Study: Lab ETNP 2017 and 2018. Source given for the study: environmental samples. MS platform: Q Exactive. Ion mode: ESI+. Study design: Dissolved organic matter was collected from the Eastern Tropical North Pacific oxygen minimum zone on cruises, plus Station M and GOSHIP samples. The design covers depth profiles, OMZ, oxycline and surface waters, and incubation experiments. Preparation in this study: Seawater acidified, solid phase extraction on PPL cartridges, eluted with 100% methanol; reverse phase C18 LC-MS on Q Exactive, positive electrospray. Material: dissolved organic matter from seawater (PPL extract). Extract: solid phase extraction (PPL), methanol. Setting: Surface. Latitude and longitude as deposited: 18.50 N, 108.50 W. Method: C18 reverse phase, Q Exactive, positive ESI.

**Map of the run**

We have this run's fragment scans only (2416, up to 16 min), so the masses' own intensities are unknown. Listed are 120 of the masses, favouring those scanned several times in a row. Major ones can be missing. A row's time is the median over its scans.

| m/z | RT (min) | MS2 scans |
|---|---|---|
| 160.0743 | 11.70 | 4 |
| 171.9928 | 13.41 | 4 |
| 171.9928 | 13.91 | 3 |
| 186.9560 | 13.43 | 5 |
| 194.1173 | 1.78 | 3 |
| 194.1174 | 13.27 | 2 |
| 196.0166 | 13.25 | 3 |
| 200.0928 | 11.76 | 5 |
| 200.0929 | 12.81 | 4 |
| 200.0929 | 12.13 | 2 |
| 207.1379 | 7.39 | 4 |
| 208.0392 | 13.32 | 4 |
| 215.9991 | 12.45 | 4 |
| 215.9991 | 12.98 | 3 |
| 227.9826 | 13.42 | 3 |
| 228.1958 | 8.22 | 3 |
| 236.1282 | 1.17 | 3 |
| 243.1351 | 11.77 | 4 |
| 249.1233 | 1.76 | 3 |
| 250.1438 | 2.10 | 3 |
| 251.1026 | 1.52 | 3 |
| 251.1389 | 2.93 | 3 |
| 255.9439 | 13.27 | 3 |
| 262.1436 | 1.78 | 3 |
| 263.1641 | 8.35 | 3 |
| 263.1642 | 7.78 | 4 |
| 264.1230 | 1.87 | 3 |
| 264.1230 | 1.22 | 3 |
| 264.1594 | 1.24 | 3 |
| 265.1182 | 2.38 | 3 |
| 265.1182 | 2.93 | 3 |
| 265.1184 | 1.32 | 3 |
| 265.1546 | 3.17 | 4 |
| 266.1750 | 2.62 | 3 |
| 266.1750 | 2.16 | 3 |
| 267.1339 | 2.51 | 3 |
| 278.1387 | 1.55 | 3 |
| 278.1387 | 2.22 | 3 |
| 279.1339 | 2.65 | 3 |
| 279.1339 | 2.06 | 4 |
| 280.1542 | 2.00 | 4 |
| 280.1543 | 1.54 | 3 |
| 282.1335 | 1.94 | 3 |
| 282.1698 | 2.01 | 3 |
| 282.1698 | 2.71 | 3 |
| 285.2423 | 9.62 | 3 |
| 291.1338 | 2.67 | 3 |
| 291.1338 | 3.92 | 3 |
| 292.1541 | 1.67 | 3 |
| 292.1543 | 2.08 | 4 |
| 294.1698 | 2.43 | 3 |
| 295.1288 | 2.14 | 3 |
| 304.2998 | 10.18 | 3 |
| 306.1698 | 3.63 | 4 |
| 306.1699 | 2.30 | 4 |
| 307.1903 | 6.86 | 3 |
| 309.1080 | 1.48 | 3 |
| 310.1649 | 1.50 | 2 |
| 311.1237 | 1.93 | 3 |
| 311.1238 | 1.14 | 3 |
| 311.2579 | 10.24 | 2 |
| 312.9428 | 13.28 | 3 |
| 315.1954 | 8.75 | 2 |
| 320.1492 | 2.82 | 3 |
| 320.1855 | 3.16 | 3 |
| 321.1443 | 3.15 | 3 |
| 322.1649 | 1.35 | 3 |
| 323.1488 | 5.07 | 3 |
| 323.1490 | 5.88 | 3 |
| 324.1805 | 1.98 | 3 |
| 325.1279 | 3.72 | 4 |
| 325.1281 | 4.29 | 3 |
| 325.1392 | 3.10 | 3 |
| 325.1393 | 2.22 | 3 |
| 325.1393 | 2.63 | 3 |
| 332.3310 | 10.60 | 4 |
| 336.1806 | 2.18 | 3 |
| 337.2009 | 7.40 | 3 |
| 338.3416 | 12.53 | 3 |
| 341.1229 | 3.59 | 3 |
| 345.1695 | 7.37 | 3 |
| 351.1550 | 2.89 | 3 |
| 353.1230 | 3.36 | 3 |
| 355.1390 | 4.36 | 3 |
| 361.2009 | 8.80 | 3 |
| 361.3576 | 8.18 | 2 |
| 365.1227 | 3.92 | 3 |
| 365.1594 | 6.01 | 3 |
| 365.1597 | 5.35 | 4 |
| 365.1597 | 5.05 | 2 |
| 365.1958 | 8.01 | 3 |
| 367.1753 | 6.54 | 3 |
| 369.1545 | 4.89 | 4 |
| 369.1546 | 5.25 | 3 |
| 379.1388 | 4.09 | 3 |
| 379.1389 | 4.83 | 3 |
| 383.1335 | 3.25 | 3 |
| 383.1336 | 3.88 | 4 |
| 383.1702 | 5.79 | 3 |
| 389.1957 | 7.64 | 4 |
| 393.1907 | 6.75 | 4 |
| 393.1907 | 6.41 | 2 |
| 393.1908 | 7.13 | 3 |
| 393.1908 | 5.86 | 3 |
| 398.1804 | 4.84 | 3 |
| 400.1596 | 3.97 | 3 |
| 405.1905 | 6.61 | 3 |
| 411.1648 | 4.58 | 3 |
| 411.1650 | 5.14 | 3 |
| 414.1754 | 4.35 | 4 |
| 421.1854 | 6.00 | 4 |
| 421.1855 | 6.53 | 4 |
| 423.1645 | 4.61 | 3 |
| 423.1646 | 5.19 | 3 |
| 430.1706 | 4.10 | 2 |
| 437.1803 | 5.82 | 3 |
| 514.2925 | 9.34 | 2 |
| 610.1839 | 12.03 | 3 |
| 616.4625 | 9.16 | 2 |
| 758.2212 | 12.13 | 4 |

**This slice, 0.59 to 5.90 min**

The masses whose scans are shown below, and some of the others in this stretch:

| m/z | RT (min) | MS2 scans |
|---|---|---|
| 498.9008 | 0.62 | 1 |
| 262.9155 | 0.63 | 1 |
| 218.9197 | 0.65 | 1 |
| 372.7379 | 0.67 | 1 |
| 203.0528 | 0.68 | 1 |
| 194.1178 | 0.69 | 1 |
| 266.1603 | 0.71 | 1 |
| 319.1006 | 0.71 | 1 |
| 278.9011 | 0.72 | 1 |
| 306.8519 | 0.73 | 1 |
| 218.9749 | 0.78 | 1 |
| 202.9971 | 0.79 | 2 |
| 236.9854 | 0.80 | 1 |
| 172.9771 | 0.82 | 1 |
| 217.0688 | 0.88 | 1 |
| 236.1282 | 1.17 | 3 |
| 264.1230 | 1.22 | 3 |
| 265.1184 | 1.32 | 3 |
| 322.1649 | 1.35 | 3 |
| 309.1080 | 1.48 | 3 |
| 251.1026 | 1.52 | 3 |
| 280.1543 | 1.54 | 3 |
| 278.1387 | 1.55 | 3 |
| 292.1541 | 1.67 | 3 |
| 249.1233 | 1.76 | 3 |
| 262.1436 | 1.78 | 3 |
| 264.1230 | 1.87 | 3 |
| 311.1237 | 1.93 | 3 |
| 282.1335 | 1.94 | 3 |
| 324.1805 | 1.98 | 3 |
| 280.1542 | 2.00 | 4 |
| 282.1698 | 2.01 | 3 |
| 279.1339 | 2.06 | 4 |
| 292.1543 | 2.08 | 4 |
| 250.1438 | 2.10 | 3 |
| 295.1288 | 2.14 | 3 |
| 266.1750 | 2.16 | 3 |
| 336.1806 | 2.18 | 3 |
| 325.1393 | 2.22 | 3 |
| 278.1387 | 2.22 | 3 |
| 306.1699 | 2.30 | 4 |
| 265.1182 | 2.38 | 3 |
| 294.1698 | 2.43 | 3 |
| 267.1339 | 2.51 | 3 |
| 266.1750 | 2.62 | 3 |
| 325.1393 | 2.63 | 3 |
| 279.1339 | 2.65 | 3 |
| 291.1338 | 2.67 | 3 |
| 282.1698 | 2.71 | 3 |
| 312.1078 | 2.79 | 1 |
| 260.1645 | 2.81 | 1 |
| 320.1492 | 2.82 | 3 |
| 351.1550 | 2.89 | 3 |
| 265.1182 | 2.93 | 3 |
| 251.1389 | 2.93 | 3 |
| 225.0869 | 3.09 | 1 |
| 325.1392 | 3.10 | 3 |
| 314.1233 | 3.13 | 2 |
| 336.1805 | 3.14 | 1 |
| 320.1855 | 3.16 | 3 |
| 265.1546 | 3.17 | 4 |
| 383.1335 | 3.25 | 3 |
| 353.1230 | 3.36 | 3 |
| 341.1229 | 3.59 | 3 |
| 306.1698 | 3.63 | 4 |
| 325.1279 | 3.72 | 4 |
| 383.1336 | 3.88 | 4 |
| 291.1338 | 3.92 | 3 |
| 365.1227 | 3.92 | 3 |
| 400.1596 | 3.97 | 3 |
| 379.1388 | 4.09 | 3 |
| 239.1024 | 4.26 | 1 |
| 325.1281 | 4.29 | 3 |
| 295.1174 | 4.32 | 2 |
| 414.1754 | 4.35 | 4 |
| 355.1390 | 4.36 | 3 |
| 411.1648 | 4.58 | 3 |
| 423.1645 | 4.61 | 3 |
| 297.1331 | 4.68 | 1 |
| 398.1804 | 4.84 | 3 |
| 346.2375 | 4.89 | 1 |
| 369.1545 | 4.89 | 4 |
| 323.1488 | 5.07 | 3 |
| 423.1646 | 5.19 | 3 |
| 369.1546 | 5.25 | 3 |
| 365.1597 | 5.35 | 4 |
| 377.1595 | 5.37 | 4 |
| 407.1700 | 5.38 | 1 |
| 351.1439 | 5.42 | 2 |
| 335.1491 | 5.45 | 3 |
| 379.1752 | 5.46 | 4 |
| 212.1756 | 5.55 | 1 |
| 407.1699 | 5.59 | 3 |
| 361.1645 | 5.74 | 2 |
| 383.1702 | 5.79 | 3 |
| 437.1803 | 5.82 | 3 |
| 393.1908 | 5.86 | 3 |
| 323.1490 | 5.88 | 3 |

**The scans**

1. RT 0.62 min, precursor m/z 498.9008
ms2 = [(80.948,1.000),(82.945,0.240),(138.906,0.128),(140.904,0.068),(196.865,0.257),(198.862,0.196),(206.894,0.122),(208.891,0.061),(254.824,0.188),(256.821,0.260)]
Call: Reads as salt cluster ion.

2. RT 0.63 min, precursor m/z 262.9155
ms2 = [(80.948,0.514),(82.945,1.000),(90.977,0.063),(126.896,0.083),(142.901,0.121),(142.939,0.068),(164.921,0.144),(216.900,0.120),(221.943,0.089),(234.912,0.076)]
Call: Reads as inorganic or metal-containing ion.

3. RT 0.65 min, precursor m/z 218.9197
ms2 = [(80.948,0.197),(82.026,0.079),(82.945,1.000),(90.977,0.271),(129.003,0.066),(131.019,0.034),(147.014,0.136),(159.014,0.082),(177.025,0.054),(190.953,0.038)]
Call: Reads as inorganic or metal-containing ion. This scan alone may not settle the call.

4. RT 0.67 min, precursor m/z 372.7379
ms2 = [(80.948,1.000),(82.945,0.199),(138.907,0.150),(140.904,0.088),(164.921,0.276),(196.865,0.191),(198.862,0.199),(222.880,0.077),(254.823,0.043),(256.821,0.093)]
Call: Reads as inorganic or metal-containing ion.

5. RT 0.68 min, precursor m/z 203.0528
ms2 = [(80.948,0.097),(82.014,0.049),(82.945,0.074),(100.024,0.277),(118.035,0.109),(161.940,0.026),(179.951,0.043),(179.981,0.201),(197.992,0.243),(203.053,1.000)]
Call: Best ion formula, uncertain: C6H12NaO6+. This scan alone may not settle the call.

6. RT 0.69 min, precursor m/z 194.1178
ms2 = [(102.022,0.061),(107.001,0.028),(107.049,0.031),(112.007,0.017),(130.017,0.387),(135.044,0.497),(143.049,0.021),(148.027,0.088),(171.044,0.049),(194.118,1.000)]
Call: Best ion formula, uncertain: C11H16NO2+.

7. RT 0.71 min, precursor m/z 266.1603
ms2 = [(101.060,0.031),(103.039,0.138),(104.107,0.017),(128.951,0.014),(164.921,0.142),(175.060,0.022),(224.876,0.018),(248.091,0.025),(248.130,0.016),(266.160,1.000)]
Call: Mass differences fit C6H10O5 to 104.107. Fragments with one fitting formula: 104.107 C5H14NO+, 103.039 C4H7O3+, 101.060 C5H9O2+.

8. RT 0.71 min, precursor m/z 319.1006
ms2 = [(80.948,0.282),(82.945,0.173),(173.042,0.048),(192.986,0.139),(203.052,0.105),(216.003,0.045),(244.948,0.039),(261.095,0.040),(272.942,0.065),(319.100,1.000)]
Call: Mass differences fit C6H10O4 to 173.042.

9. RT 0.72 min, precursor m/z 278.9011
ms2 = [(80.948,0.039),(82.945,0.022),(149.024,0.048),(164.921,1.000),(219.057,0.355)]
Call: Reads as inorganic or metal-containing ion.

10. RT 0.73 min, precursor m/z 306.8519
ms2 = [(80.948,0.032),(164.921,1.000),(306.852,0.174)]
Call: Reads as inorganic or metal-containing ion.

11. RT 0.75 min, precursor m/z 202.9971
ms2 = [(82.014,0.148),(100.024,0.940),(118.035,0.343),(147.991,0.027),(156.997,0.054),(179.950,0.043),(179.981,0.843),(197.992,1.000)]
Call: Reads as magnesium adduct ion (MgC4H7N2O4S+).

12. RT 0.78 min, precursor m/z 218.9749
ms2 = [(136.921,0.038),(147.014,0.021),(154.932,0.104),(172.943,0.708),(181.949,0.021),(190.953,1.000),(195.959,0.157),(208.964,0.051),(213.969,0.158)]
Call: Reads as inorganic or metal-containing ion.

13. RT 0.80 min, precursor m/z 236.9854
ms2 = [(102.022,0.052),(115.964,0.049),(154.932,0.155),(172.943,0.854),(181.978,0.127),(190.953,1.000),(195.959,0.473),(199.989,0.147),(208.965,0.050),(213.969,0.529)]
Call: Reads as inorganic or metal-containing ion.

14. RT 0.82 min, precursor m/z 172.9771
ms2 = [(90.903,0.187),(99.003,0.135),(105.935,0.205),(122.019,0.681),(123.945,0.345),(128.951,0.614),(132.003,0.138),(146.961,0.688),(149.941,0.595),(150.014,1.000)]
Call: Reads as inorganic or metal-containing ion.

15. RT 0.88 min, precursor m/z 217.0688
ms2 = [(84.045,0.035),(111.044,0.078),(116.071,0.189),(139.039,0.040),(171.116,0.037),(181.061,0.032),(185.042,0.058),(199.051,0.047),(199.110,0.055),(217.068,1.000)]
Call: Best ion formula, uncertain: C7H14NaO6+. This scan alone may not settle the call.

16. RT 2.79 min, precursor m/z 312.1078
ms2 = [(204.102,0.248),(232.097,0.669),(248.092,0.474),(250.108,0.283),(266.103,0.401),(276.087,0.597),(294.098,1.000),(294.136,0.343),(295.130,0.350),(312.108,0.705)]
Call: C14H18NO7+; most likely C14H17NO7 as [M+H]+. No structure assigned.
Peaks:
  204.102 C12H14NO2+
  232.097 C13H14NO3+ (CH4O4 lost)
  248.092 C13H14NO4+ (CH2O2 + H2O lost)
  250.108 C13H16NO4+ (CH2O3 lost)
  266.103 C13H16NO5+ (CH2O2 lost)
  276.087 C14H14NO5+ (2 H2O lost)
  294.098 C14H16NO6+ (H2O lost)
  312.108 C14H18NO7+ precursor

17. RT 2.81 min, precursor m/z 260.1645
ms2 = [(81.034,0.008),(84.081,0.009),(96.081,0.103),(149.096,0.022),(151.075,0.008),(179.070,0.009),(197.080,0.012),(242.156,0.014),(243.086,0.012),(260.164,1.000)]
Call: Composition C16H22NO2+; not identified further.
Peaks:
  81.034 C5H5O+
  84.081 C5H10N+
  96.081 C6H10N+
  149.096 C10H13O+
  151.075 C9H11O2+
  260.164 C16H22NO2+ precursor

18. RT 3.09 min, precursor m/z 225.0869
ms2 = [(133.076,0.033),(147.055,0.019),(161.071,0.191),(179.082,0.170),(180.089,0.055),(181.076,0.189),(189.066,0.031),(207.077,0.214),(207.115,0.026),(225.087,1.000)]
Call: C10H13N2O4+; most likely C10H12N2O4 as [M+H]+. No structure assigned.
Peaks:
  133.076 C8H9N2+ (C2H4O4 lost)
  147.055 C8H7N2O+ (C2H6O3 lost)
  161.071 C9H9N2O+ (CH2O2 + H2O lost)
  179.082 C9H11N2O2+ (CH2O2 lost)
  180.089 C9H12N2O2+•
  189.066 C10H9N2O2+ (2 H2O lost)
  207.077 C10H11N2O3+ (H2O lost)
  225.087 C10H13N2O4+ precursor

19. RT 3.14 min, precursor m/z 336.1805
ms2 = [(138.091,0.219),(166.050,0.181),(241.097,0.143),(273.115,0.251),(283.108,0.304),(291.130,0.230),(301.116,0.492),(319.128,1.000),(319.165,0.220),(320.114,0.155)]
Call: Composition C18H26NO5+; not identified further. This scan alone may not settle the call. Some main peaks are unassigned, so the spectrum may be mixed.

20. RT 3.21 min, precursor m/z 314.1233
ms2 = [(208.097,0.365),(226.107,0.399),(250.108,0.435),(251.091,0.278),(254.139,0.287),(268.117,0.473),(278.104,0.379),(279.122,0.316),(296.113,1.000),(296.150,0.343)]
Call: Composition C14H20NO7+; not identified further.
Peaks:
  208.097 C11H14NO3+
  226.107 C11H16NO4+ (C3H4O3 lost)
  250.108 C13H16NO4+ (CH2O2 + H2O lost)
  251.091 C13H15O5+ (CH5NO2 lost)
  296.113 C14H18NO6+ (H2O lost)

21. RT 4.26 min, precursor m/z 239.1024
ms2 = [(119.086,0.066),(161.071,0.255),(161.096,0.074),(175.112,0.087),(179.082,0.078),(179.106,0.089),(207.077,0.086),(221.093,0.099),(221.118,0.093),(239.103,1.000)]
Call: C11H15N2O4+; most likely C11H14N2O4 as [M+H]+. No structure assigned.
Peaks:
  119.086 C9H11+
  161.071 C9H9N2O+ (C2H6O3 lost)
  179.082 C9H11N2O2+ (C2H4O2 lost)
  207.077 C10H11N2O3+ (CH4O lost)
  221.093 C11H13N2O3+ (H2O lost)
  239.103 C11H15N2O4+ precursor

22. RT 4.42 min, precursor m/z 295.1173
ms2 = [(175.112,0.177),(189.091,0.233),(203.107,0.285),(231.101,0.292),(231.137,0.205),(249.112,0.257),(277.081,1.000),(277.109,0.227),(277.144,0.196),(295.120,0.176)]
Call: Mass differences fit CH2O2 to 249.112, CH2O2 + H2O to 231.101.

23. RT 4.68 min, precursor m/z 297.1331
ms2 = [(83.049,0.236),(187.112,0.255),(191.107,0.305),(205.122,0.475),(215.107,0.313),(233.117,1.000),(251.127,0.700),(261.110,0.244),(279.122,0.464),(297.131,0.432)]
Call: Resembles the [M+H-H2O]+ spectrum of artemisinin (CC1CCC2C(C)C(=O)OC3OC4(C)CCC1C32OO4, m/z 265.1434); the precursor differs by +O2. 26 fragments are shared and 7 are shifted. That gives C15H21O6+. Treat the relationship as a lead only.
Peaks:
  187.112 C13H15O+
  191.107 C12H15O2+
  205.122 C13H17O2+ (C2H4O4 lost)
  215.107 C14H15O2+
  233.117 C14H17O3+ (CH2O2 + H2O lost)
  251.127 C14H19O4+ (CH2O2 lost)
  279.122 C15H19O5+ (H2O lost)
  297.131 C15H21O6+ precursor

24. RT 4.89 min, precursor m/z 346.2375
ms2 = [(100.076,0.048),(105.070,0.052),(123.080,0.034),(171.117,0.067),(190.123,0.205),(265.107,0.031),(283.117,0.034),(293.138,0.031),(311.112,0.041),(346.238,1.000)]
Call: Composition C21H32NO3+; not identified further.
Peaks:
  100.076 C5H10NO+
  105.070 C8H9+
  123.080 C8H11O+
  171.117 C13H15+
  190.123 C12H16NO+
  346.238 C21H32NO3+ precursor

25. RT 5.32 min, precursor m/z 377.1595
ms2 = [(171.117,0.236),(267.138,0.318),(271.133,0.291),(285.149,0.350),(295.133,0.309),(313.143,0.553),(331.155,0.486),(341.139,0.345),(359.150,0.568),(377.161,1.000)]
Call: Composition C20H25O7+; not identified further.
Peaks:
  171.117 C13H15+
  267.138 C18H19O2+
  271.133 C17H19O3+
  285.149 C18H21O3+ (C2H4O4 lost)
  295.133 C19H19O3+
  313.143 C19H21O4+ (CH2O2 + H2O lost)
  331.155 C19H23O5+ (CH2O2 lost)
  341.139 C20H21O5+ (2 H2O lost)
  377.161 C20H25O7+ precursor

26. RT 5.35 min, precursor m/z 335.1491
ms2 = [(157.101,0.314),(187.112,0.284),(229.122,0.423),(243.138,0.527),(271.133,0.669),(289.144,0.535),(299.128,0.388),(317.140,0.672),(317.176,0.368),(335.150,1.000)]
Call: C18H23O6+; most likely C18H22O6 as [M+H]+. No structure assigned.
Peaks:
  157.101 C12H13+
  187.112 C13H15O+
  229.122 C15H17O2+
  243.138 C16H19O2+ (C2H4O4 lost)
  271.133 C17H19O3+ (CH2O2 + H2O lost)
  289.144 C17H21O4+ (CH2O2 lost)
  299.128 C18H19O4+ (2 H2O lost)
  335.150 C18H23O6+ precursor

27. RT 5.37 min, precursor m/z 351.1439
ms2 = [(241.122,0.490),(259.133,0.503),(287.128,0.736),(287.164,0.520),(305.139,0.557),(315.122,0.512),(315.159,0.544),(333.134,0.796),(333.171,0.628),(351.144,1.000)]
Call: C18H23O7+; most likely C18H22O7 as [M+H]+. No structure assigned.
Peaks:
  241.122 C16H17O2+
  259.133 C16H19O3+ (C2H4O4 lost)
  287.128 C17H19O4+ (CH2O2 + H2O lost)
  305.139 C17H21O5+ (CH2O2 lost)
  315.122 C18H19O5+ (2 H2O lost)
  333.134 C18H21O6+ (H2O lost)
  351.144 C18H23O7+ precursor

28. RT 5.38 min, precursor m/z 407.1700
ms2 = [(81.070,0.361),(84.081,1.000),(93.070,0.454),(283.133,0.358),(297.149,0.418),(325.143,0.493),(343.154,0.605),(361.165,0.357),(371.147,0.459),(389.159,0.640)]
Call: Mass differences fit H2O to 389.159, CH2O2 to 361.165, CH2O2 + H2O to 343.154. Fragments with one fitting formula: 93.070 C7H9+, 84.081 C5H10N+, 81.070 C6H9+. Possible markers: 84.081 (lysine or pipecolate immonium).

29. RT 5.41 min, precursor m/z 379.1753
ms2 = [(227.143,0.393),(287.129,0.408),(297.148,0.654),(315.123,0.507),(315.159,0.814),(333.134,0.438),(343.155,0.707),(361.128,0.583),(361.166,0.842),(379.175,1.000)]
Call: C20H27O7+; most likely C20H26O7 as [M+H]+. No structure assigned.
Peaks:
  227.143 C16H19O+
  287.129 C17H19O4+ (C3H8O3 lost)
  297.148 C19H21O3+
  315.123 C18H19O5+
  315.159 C19H23O4+ (CH2O2 + H2O lost)
  333.134 C18H21O6+ (C2H6O lost)
  343.155 C20H23O5+ (2 H2O lost)
  379.175 C20H27O7+ precursor

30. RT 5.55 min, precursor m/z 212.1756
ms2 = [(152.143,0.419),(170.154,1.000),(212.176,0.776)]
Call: C11H22N3O+; most likely C11H21N3O as [M+H]+. No structure assigned.
Peaks:
  152.143 C10H18N+ (CH4N2O lost)
  170.154 C10H20NO+ (CH2N2 lost)
  212.176 C11H22N3O+ precursor

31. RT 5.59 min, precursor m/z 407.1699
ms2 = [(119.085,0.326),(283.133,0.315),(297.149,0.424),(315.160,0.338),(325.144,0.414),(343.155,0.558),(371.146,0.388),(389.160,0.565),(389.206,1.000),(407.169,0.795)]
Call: C21H27O8+; most likely C21H26O8 as [M+H]+. No structure assigned.
Peaks:
  119.085 C9H11+
  283.133 C18H19O3+
  297.149 C19H21O3+
  315.160 C19H23O4+ (C2H4O4 lost)
  325.144 C20H21O4+
  343.155 C20H23O5+ (CH2O2 + H2O lost)
  389.160 C21H25O7+ (H2O lost)
  407.169 C21H27O8+ precursor

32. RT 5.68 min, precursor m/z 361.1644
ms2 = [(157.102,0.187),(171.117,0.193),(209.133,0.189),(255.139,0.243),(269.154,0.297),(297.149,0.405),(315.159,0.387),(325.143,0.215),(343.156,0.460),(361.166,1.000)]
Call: C20H25O6+; most likely C20H24O6 as [M+H]+. No structure assigned.
Peaks:
  157.102 C12H13+
  171.117 C13H15+
  209.133 C16H17+
  255.139 C17H19O2+
  269.154 C18H21O2+ (C2H4O4 lost)
  297.149 C19H21O3+ (CH2O2 + H2O lost)
  315.159 C19H23O4+ (CH2O2 lost)
  325.143 C20H21O4+ (2 H2O lost)
  361.166 C20H25O6+ precursor

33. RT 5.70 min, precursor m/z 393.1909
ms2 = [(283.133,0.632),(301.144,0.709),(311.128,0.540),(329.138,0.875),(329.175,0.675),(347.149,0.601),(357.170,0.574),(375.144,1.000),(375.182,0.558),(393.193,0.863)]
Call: C21H29O7+; most likely C21H28O7 as [M+H]+. No structure assigned.
Peaks:
  283.133 C18H19O3+
  301.144 C18H21O4+ (C3H8O3 lost)
  311.128 C19H19O4+
  329.138 C19H21O5+
  329.175 C20H25O4+ (CH2O2 + H2O lost)
  347.149 C19H23O6+ (C2H6O lost)
  357.170 C21H25O5+ (2 H2O lost)
  393.193 C21H29O7+ precursor

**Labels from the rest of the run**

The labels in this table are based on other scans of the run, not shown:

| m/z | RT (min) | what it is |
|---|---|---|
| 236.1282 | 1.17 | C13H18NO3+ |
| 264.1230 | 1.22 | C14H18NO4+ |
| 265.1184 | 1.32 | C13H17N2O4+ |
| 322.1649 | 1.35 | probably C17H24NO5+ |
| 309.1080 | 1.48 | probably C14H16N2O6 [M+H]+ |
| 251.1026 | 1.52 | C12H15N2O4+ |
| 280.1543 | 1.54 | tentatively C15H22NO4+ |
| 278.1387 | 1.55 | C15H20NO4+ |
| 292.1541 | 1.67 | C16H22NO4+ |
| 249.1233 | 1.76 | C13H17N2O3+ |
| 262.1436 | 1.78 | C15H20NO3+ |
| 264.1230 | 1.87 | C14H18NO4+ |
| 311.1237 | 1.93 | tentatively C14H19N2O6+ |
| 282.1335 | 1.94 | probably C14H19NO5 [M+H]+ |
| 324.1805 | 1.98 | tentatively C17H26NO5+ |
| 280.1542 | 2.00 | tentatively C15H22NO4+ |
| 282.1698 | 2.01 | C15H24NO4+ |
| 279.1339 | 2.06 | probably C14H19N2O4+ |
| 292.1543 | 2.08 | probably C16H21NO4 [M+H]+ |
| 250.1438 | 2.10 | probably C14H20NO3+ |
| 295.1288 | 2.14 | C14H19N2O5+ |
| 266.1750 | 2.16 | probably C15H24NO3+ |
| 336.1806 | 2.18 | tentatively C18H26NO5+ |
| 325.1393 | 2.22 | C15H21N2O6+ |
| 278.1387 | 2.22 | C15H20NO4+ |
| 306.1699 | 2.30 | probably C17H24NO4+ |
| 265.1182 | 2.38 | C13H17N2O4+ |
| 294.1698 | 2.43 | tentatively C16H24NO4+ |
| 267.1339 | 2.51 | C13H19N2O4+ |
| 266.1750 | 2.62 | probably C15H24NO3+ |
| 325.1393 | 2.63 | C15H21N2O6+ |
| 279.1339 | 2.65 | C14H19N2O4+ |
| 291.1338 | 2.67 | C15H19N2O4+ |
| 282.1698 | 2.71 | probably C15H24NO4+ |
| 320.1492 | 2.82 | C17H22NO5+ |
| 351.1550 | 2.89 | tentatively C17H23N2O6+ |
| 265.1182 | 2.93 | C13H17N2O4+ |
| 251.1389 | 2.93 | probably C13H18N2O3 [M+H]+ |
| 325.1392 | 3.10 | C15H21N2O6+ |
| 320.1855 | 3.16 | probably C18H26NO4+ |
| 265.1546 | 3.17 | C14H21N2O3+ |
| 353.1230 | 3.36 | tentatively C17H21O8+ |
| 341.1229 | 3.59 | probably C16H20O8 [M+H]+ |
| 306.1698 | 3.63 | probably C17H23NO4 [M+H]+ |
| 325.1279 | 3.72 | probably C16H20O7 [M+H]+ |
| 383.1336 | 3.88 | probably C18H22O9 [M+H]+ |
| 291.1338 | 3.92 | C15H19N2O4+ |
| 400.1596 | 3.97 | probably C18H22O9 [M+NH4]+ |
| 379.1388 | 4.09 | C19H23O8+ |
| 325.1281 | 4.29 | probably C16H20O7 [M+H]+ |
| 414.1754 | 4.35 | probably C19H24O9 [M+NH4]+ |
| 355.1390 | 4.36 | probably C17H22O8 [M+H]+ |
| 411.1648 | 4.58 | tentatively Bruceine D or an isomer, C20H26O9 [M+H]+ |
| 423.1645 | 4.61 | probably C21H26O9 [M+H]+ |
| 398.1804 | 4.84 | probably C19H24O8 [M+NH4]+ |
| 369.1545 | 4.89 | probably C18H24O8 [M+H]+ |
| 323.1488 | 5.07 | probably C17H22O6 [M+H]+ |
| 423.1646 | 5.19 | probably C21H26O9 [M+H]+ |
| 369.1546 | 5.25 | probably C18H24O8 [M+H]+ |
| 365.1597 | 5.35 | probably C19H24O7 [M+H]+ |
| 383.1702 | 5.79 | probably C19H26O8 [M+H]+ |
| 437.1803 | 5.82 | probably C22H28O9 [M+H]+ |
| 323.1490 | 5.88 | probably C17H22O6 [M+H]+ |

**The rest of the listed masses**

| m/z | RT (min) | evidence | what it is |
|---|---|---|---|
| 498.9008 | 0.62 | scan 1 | probably a salt cluster ion |
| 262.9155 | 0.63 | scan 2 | probably an inorganic or metal-containing ion |
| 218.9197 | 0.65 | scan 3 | probably an inorganic or metal-containing ion |
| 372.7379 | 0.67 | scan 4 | probably an inorganic or metal-containing ion |
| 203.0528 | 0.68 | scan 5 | tentatively C6H12NaO6+ |
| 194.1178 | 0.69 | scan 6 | tentatively C11H16NO2+ |
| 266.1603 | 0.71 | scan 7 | unlabelled |
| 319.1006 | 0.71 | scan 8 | unlabelled |
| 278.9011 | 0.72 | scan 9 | probably an inorganic or metal-containing ion |
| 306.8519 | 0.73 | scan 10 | probably an inorganic or metal-containing ion |
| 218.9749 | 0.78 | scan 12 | probably an inorganic or metal-containing ion |
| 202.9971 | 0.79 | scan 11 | probably a magnesium adduct ion |
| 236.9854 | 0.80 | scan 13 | probably an inorganic or metal-containing ion |
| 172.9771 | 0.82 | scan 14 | probably an inorganic or metal-containing ion |
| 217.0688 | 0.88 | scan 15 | tentatively C7H14NaO6+ |
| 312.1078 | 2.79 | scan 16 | probably C14H17NO7 [M+H]+ |
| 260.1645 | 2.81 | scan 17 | C16H22NO2+ |
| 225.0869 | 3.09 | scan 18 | probably C10H12N2O4 [M+H]+ |
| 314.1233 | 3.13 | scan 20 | C14H20NO7+ |
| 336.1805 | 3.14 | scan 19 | probably C18H26NO5+ (the spectrum may be mixed) |
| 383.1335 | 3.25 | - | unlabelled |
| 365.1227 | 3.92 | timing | probably [M+H-H2O]+ of the molecule that gives 383.1336 (C18H22O9) |
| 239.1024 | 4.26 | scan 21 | probably C11H14N2O4 [M+H]+ |
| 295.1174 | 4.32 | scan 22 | unlabelled |
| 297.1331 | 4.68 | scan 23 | C15H21O6+ |
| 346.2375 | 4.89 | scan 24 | C21H32NO3+ |
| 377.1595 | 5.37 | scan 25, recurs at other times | C20H25O7+ (perhaps background, or a peak's tail) |
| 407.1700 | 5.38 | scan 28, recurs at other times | unlabelled (perhaps background, or a peak's tail) |
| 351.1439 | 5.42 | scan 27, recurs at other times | probably C18H22O7 [M+H]+ (perhaps background, or a peak's tail) |
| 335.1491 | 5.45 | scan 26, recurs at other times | probably C18H22O6 [M+H]+ (perhaps background, or a peak's tail) |
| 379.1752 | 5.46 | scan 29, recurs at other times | probably C20H26O7 [M+H]+ (perhaps background, or a peak's tail) |
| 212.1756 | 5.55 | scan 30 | probably C11H21N3O [M+H]+ |
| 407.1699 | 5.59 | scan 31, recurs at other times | probably C21H26O8 [M+H]+ (perhaps background, or a peak's tail) |
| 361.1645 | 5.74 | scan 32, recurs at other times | probably C20H24O6 [M+H]+ (perhaps background, or a peak's tail) |
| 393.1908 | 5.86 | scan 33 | probably C21H28O7 [M+H]+ |

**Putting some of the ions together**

- At 3.88 min, 2 masses probably come from one molecule, C18H22O9: 383.1336 [M+H]+ and 365.1227 [M+H-H2O]+.